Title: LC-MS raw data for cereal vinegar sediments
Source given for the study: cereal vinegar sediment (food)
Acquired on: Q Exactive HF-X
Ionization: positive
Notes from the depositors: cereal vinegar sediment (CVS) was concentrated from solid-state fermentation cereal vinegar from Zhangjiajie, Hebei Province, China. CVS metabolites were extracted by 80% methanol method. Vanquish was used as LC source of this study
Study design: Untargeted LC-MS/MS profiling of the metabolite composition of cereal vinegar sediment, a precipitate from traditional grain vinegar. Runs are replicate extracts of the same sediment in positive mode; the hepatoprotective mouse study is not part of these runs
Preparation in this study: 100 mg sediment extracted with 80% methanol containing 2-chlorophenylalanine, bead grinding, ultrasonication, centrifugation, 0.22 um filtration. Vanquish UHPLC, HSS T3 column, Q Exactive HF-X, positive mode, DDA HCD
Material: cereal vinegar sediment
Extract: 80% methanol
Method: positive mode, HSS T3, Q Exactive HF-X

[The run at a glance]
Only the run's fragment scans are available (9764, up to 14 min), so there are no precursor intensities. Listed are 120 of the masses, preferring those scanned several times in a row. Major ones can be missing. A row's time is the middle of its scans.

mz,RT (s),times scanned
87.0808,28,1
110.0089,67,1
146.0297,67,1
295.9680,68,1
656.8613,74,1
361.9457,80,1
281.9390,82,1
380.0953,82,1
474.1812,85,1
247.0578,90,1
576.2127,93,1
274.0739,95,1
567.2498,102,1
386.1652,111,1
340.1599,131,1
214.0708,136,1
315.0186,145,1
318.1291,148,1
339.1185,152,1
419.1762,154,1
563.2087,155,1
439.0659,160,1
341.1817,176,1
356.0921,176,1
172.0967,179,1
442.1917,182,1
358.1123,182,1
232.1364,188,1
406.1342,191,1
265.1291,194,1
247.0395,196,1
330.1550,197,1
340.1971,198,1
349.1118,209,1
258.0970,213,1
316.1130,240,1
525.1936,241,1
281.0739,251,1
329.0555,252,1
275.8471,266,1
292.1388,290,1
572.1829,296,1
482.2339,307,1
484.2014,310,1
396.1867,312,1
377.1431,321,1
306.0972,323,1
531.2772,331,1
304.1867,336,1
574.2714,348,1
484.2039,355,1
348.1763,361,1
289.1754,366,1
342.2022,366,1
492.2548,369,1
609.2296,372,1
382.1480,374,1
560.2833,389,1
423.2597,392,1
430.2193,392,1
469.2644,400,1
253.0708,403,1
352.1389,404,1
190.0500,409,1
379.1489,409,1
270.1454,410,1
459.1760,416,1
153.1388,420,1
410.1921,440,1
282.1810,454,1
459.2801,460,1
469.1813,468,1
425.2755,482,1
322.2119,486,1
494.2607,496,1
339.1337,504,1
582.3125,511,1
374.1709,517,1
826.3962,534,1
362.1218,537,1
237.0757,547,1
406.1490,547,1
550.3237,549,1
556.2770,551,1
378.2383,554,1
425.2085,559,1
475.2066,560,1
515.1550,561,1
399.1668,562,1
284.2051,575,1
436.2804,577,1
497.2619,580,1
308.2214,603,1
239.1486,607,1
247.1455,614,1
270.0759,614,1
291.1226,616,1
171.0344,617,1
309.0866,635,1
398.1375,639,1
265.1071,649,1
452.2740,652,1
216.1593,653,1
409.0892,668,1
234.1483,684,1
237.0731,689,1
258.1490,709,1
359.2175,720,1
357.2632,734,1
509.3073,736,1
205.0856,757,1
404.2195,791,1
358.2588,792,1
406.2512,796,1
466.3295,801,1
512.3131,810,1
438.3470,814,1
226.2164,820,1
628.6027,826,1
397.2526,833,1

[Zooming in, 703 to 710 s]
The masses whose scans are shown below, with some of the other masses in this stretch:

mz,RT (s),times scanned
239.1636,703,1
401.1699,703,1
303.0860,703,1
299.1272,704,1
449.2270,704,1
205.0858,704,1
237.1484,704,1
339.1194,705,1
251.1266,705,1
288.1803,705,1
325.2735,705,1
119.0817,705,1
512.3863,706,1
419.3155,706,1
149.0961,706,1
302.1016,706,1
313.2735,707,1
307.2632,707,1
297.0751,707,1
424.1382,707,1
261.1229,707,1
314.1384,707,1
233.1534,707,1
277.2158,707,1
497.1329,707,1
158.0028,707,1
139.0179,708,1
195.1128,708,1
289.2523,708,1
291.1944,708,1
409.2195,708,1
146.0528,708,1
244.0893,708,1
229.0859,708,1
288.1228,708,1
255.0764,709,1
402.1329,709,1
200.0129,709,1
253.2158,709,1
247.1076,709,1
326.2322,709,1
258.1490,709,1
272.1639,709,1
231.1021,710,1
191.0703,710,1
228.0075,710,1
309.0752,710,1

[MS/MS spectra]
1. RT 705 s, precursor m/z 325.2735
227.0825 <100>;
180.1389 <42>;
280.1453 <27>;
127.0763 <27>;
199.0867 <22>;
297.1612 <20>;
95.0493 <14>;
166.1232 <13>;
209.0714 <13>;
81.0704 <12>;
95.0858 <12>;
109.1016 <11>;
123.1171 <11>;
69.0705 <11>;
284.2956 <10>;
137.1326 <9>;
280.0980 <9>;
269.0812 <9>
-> Tentative composition C20H37O3+. Another ion of the same compound would help confirm this. Much of the strong signal is not assigned to this ion.

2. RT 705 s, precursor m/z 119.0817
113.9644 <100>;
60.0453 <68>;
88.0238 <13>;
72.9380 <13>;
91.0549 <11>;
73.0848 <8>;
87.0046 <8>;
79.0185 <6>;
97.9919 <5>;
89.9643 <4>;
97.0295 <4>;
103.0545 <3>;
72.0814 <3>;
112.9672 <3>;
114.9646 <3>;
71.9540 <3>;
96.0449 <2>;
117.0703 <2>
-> Tentative composition C4H11N2O2+. Another ion of the same compound would help confirm this. Much of the strong signal is not assigned to this ion.

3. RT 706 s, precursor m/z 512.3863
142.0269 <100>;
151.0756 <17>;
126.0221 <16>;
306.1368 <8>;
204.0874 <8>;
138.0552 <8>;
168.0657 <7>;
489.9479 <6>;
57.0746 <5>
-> Fragments with one fitting formula: 138.0552 C7H8NO2+. Ranked ion formulas (unconfirmed): C29H55NO4P+ 0.22. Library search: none.

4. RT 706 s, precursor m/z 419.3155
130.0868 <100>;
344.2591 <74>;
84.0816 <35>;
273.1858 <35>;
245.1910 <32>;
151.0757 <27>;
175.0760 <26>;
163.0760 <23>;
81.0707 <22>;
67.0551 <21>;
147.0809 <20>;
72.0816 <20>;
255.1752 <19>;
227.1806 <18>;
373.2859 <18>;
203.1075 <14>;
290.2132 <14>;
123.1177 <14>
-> Fragments with one fitting formula: 130.0868 C6H12NO2+, 123.1177 C9H15+, 84.0816 C5H10N+, 81.0707 C6H9+, 72.0816 C4H10N+, 67.0551 C5H7+. Commonly read as 84.0816 (lysine or pipecolate immonium), though other structures fit. No confident formula. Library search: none.

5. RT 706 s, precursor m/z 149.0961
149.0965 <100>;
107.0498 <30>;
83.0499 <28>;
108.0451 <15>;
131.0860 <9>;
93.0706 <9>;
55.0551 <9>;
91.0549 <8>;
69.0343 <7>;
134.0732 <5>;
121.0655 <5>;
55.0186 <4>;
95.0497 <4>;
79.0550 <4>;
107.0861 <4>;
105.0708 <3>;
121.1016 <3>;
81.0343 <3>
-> Composition C10H13O+; not identified further.
Peak formulas, by exact mass:
- 149.0965 precursor
- 134.0732 C9H10O+•
- 131.0860 C10H11+ (H2O lost)
- 121.1016 C9H13+ (CO lost)
- 121.0655 C8H9O+ (C2H4 lost)
- 107.0861 C8H11+ (C2H2O lost)
- 107.0498 C7H7O+ (C3H6 lost)
- 105.0708 C8H9+ (C2H4O lost)
- 95.0497 C6H7O+ (C4H6 lost)
- 93.0706 C7H9+ (C3H4O lost)
- 91.0549 C7H7+ (C3H6O lost)
- 83.0499 C5H7O+ (C5H6 lost)
- 81.0343 C5H5O+ (C5H8 lost)
- 79.0550 C6H7+ (C4H6O lost)
- 69.0343 C4H5O+ (C6H8 lost)
- 55.0551 C4H7+ (C6H6O lost)
- 55.0186 C3H3O+ (C7H10 lost)

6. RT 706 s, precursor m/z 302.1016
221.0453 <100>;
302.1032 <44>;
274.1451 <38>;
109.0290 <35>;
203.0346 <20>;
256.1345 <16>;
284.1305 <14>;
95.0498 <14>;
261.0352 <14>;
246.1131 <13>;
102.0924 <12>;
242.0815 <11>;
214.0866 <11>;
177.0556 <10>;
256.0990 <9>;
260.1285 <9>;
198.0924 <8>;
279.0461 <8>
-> Precursor loses C2H4O2 to 242.0815. Fragments with one fitting formula: 109.0290 C6H5O2+, 102.0924 C5H12NO+, 95.0498 C6H7O+. No confident formula. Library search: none.

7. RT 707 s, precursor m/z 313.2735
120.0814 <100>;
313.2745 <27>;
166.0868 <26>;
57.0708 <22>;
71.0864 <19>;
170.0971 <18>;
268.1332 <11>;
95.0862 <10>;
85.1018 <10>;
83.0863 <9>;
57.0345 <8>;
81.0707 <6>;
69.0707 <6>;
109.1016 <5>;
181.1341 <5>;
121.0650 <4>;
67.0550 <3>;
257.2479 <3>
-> Fragments with one fitting formula: 109.1016 C8H13+, 95.0862 C7H11+, 85.1018 C6H13+, 83.0863 C6H11+, 81.0707 C6H9+, 71.0864 C5H11+, 69.0707 C5H9+. No confident formula. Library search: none.

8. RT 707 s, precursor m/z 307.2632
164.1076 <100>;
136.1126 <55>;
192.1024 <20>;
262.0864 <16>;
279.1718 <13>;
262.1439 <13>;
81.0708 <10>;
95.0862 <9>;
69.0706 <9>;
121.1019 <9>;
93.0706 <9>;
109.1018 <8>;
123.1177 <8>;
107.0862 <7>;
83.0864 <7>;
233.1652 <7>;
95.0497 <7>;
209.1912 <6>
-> Tentative composition C20H35O2+. Much of the strong signal is not assigned to this ion.

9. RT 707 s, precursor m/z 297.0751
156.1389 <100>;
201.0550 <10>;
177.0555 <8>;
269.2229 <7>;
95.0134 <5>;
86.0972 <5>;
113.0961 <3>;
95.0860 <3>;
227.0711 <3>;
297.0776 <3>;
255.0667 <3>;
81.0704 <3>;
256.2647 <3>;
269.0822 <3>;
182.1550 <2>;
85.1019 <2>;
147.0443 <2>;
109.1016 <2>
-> Fragments with one fitting formula: 95.0134 C5H3O2+. No confident formula. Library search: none.

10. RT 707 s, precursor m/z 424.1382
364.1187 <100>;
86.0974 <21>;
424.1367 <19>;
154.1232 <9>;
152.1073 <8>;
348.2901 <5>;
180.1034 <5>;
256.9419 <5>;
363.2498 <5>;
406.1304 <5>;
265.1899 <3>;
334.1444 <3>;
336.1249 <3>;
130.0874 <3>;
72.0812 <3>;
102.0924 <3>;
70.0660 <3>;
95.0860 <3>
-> Precursor loses C2H4O2 to 364.1187. Ranked ion formulas (unconfirmed): C23H22NO7+ 0.58; C15H26N3O9S+ 0.35. If right, neutral C23H21NO7, [M+H]+. If C23H22NO7+: fragment formulas: 406.1304 C23H20NO6+, 364.1187 C21H18NO5+, 180.1034 C10H14NO2+, 152.1073 C9H14NO+, 86.0974 C5H12N+. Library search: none.

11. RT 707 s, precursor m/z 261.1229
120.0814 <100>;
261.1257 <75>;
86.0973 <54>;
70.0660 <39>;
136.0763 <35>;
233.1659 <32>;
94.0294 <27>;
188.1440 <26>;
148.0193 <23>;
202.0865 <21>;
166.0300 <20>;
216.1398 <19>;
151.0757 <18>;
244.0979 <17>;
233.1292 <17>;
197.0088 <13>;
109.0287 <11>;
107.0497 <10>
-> Composition C14H17N2O3+; not identified further. Likely class: Carboxylic acids and derivatives.
Peak formulas, by exact mass:
- 261.1257 precursor
- 244.0979 C14H14NO3+ (NH3 lost)
- 233.1292 C13H17N2O2+ (CO lost)
- 202.0865 C12H12NO2+ (C2H5NO lost)
- 151.0757 C9H11O2+ (C5H6N2O lost)
- 136.0763 C8H10NO+ (C6H7NO2 lost)
- 120.0814 C8H10N+ (C6H7NO3 lost)
- 109.0287 C6H5O2+ (C8H12N2O lost)
- 107.0497 C7H7O+ (C7H10N2O2 lost)
- 94.0294 C5H4NO+ (C9H13NO2 lost)
- 86.0973 C5H12N+ (C9H5NO3 lost)
- 70.0660 C4H8N+ (C10H9NO3 lost)

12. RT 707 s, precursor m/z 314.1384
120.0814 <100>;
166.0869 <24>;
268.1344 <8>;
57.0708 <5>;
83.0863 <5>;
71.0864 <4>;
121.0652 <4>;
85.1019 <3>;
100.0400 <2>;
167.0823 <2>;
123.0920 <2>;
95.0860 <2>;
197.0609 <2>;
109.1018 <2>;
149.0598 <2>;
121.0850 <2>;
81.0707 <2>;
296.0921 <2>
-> C18H20NO4+; most likely C18H19NO4 as [M+H]+. No structure assigned. Likely class: Carboxylic acids and derivatives.
Peak formulas, by exact mass:
- 268.1344 C17H18NO2+ (CH2O2 lost)
- 166.0869 C9H12NO2+ (C9H8O2 lost)
- 121.0652 C8H9O+ (C10H11NO3 lost)
- 120.0814 C8H10N+ (C10H10O4 lost)
- 83.0863 C6H11+
- 71.0864 C5H11+
- 57.0708 C4H9+
Candidates for C18H19NO4 [M+H]+, with the chance of each:
- 0.14 O=C(NC(Cc1ccccc1)C(=O)O)C(O)Cc1ccccc1 (in silico)
- 0.05 O=C(O)C(Cc1ccccc1)NC1OC(=O)C2C3C=CC(C3)C12
- 0.81 not listed

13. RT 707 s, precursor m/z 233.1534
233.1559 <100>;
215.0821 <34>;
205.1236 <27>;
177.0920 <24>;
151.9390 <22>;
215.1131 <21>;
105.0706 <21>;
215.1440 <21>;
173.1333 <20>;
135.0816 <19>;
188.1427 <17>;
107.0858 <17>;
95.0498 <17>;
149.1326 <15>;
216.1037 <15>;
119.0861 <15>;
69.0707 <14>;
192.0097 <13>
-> Precursor loses H2O to 215.1440, C2H4 to 205.1236, C4H8 to 177.0920, C2H4O2 to 173.1333. Fragments with one fitting formula: 173.1333 C13H17+, 149.1326 C11H17+, 135.0816 C9H11O+, 119.0861 C9H11+, 107.0858 C8H11+, 105.0706 C8H9+, 95.0498 C6H7O+, 69.0707 C5H9+. No confident formula. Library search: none.

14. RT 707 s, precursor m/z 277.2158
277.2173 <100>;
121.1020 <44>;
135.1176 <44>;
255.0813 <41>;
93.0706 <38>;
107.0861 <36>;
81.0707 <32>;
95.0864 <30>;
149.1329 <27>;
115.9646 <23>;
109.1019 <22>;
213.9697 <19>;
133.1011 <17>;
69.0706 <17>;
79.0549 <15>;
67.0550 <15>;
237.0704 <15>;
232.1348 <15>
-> Fragments with one fitting formula: 149.1329 C11H17+, 135.1176 C10H15+, 121.1020 C9H13+, 109.1019 C8H13+, 107.0861 C8H11+, 95.0864 C7H11+, 93.0706 C7H9+, 81.0707 C6H9+, 79.0549 C6H7+, 69.0706 C5H9+, 67.0550 C5H7+. No confident formula. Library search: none.

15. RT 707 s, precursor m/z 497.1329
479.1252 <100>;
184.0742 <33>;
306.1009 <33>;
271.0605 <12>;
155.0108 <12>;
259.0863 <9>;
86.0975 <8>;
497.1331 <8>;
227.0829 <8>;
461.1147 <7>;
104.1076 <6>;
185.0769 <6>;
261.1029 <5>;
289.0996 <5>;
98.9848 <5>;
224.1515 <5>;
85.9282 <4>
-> Precursor loses H2O to 479.1252. Fragments with one fitting formula: 104.1076 C5H14NO+. No confident formula. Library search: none.

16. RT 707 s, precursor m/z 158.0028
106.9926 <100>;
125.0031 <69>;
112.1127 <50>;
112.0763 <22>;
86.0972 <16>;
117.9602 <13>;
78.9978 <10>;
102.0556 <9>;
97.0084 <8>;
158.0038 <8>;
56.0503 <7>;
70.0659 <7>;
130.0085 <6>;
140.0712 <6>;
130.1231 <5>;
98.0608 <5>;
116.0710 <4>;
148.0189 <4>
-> No confident formula. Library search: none.

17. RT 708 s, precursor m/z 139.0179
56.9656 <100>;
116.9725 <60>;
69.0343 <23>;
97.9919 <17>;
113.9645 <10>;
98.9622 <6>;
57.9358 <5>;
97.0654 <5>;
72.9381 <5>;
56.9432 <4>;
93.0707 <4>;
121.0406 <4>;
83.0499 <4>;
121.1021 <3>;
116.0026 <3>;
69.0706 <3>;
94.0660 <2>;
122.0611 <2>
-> Likely inorganic or metal-containing ion.

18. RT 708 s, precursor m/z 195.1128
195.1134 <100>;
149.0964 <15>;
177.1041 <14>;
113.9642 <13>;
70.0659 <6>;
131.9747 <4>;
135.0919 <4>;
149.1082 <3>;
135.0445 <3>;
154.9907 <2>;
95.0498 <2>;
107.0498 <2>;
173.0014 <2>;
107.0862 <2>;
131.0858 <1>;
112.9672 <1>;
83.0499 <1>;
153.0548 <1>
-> C10H15N2O2+; most likely C10H14N2O2 as [M+H]+. No structure assigned.

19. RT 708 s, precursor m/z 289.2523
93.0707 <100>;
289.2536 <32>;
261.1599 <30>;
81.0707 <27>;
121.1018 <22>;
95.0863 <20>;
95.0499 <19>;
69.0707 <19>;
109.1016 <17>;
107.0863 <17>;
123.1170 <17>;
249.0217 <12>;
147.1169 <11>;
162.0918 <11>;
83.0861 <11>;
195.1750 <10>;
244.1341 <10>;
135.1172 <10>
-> Composition C20H33O+; not identified further.
Peak formulas, by exact mass:
- 289.2536 precursor
- 195.1750 C13H23O+ (C7H10 lost)
- 147.1169 C11H15+ (C9H18O lost)
- 135.1172 C10H15+ (C10H18O lost)
- 123.1170 C9H15+ (C11H18O lost)
- 121.1018 C9H13+ (C11H20O lost)
- 109.1016 C8H13+ (C12H20O lost)
- 107.0863 C8H11+ (C12H22O lost)
- 95.0863 C7H11+ (C13H22O lost)
- 95.0499 C6H7O+ (C14H26 lost)
- 93.0707 C7H9+ (C13H24O lost)
- 83.0861 C6H11+
- 81.0707 C6H9+
- 69.0707 C5H9+

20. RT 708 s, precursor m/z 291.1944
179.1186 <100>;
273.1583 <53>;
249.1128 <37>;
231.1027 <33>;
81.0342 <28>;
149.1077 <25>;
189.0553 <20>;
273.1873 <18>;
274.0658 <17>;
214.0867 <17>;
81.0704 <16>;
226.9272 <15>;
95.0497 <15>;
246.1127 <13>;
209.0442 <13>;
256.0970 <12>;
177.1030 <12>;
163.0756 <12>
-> Tentative composition C18H27O3+. This scan alone may not settle the call.

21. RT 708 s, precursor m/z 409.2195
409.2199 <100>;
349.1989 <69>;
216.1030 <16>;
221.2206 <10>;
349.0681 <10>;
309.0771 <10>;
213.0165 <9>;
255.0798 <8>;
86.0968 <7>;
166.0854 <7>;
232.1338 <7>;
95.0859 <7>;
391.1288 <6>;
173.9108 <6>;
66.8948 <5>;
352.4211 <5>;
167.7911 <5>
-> Fragments with one fitting formula: 95.0859 C7H11+, 86.0968 C5H12N+. No confident formula. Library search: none.

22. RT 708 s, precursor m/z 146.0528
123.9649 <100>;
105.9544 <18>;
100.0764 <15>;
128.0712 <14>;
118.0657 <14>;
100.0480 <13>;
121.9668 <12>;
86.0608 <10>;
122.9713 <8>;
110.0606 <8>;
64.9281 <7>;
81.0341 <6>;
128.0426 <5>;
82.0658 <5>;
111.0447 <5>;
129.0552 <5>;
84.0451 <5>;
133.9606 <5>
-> Tentative composition C6H9O4+. What was isolated is the M+1 isotope of that ion.

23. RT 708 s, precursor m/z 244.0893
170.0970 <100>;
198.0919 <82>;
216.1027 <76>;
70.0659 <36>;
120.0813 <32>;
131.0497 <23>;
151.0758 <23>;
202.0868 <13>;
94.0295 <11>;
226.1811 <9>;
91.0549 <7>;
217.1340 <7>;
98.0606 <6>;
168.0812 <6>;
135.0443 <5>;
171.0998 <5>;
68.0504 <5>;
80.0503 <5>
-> Fragments with one fitting formula: 170.0970 C12H12N+, 91.0549 C7H7+. No confident formula. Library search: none.

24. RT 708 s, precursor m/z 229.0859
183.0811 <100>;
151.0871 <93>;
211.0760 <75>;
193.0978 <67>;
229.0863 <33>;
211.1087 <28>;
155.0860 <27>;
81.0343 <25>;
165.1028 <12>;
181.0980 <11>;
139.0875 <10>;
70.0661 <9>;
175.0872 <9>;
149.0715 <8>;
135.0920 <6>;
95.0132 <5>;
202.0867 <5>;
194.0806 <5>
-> Tentative composition C14H13O3+.
Peak formulas, by exact mass:
- 229.0863 precursor
- 211.0760 C14H11O2+ (H2O lost)
- 183.0811 C13H11O+ (CH2O2 lost)
- 155.0860 C12H11+ (C2H2O3 lost)
- 95.0132 C5H3O2+ (C9H10O lost)
- 81.0343 C5H5O+ (C9H8O2 lost)

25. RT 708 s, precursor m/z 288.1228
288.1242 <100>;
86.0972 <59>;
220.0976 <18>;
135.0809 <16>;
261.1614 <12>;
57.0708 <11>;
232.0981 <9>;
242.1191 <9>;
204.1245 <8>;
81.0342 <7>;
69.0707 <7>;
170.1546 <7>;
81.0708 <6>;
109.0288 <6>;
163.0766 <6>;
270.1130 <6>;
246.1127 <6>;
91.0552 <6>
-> Composition C16H18NO4+; not identified further.
Peak formulas, by exact mass:
- 288.1242 precursor
- 270.1130 C16H16NO3+ (H2O lost)
- 246.1127 C14H16NO3+ (C2H2O lost)
- 242.1191 C15H16NO2+ (CH2O2 lost)
- 232.0981 C13H14NO3+ (C3H4O lost)
- 220.0976 C12H14NO3+ (C4H4O lost)
- 163.0766 C10H11O2+ (C6H7NO2 lost)
- 135.0809 C9H11O+ (C7H7NO3 lost)
- 109.0288 C6H5O2+ (C10H13NO2 lost)
- 91.0552 C7H7+ (C9H11NO4 lost)
- 86.0972 C5H12N+
- 81.0708 C6H9+
- 81.0342 C5H5O+
- 69.0707 C5H9+
- 57.0708 C4H9+

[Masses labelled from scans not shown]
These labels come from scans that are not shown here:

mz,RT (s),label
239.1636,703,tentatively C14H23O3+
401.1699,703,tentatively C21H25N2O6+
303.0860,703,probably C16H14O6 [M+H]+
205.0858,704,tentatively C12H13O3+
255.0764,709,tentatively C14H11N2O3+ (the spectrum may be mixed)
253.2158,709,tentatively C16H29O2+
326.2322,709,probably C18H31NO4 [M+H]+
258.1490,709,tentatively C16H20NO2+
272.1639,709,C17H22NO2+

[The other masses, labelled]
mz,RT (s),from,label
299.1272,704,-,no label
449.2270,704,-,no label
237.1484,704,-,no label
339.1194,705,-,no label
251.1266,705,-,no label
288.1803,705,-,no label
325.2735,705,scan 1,tentatively C20H37O3+ (the spectrum may be mixed)
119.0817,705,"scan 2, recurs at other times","tentatively C4H11N2O2+ (the spectrum may be mixed) (perhaps background, or a peak's tail)"
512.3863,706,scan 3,no label
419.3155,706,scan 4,no label
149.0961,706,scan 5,C10H13O+
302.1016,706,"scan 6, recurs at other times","no label (perhaps background, or a peak's tail)"
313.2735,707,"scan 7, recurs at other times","no label (perhaps background, or a peak's tail)"
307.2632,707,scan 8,tentatively C20H35O2+ (the spectrum may be mixed)
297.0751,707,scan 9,no label
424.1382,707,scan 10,no label
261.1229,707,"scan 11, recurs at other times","C14H17N2O3+ (perhaps background, or a peak's tail)"
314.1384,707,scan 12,probably C18H19NO4 [M+H]+
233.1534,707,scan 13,no label
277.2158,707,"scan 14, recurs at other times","no label (perhaps background, or a peak's tail)"
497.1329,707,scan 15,no label
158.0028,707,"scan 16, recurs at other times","no label (perhaps background, or a peak's tail)"
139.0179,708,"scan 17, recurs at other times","probably an inorganic or metal-containing ion (perhaps background, or a peak's tail)"
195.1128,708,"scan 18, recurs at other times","probably C10H14N2O2 [M+H]+ (perhaps background, or a peak's tail)"
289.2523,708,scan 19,C20H33O+
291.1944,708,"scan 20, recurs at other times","tentatively C18H27O3+ (perhaps background, or a peak's tail)"
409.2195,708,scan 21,no label
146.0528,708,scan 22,perhaps an isotope peak of C6H9O4+
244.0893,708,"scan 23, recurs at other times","no label (perhaps background, or a peak's tail)"
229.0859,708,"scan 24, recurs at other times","tentatively C14H13O3+ (perhaps background, or a peak's tail)"
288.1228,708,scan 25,C16H18NO4+
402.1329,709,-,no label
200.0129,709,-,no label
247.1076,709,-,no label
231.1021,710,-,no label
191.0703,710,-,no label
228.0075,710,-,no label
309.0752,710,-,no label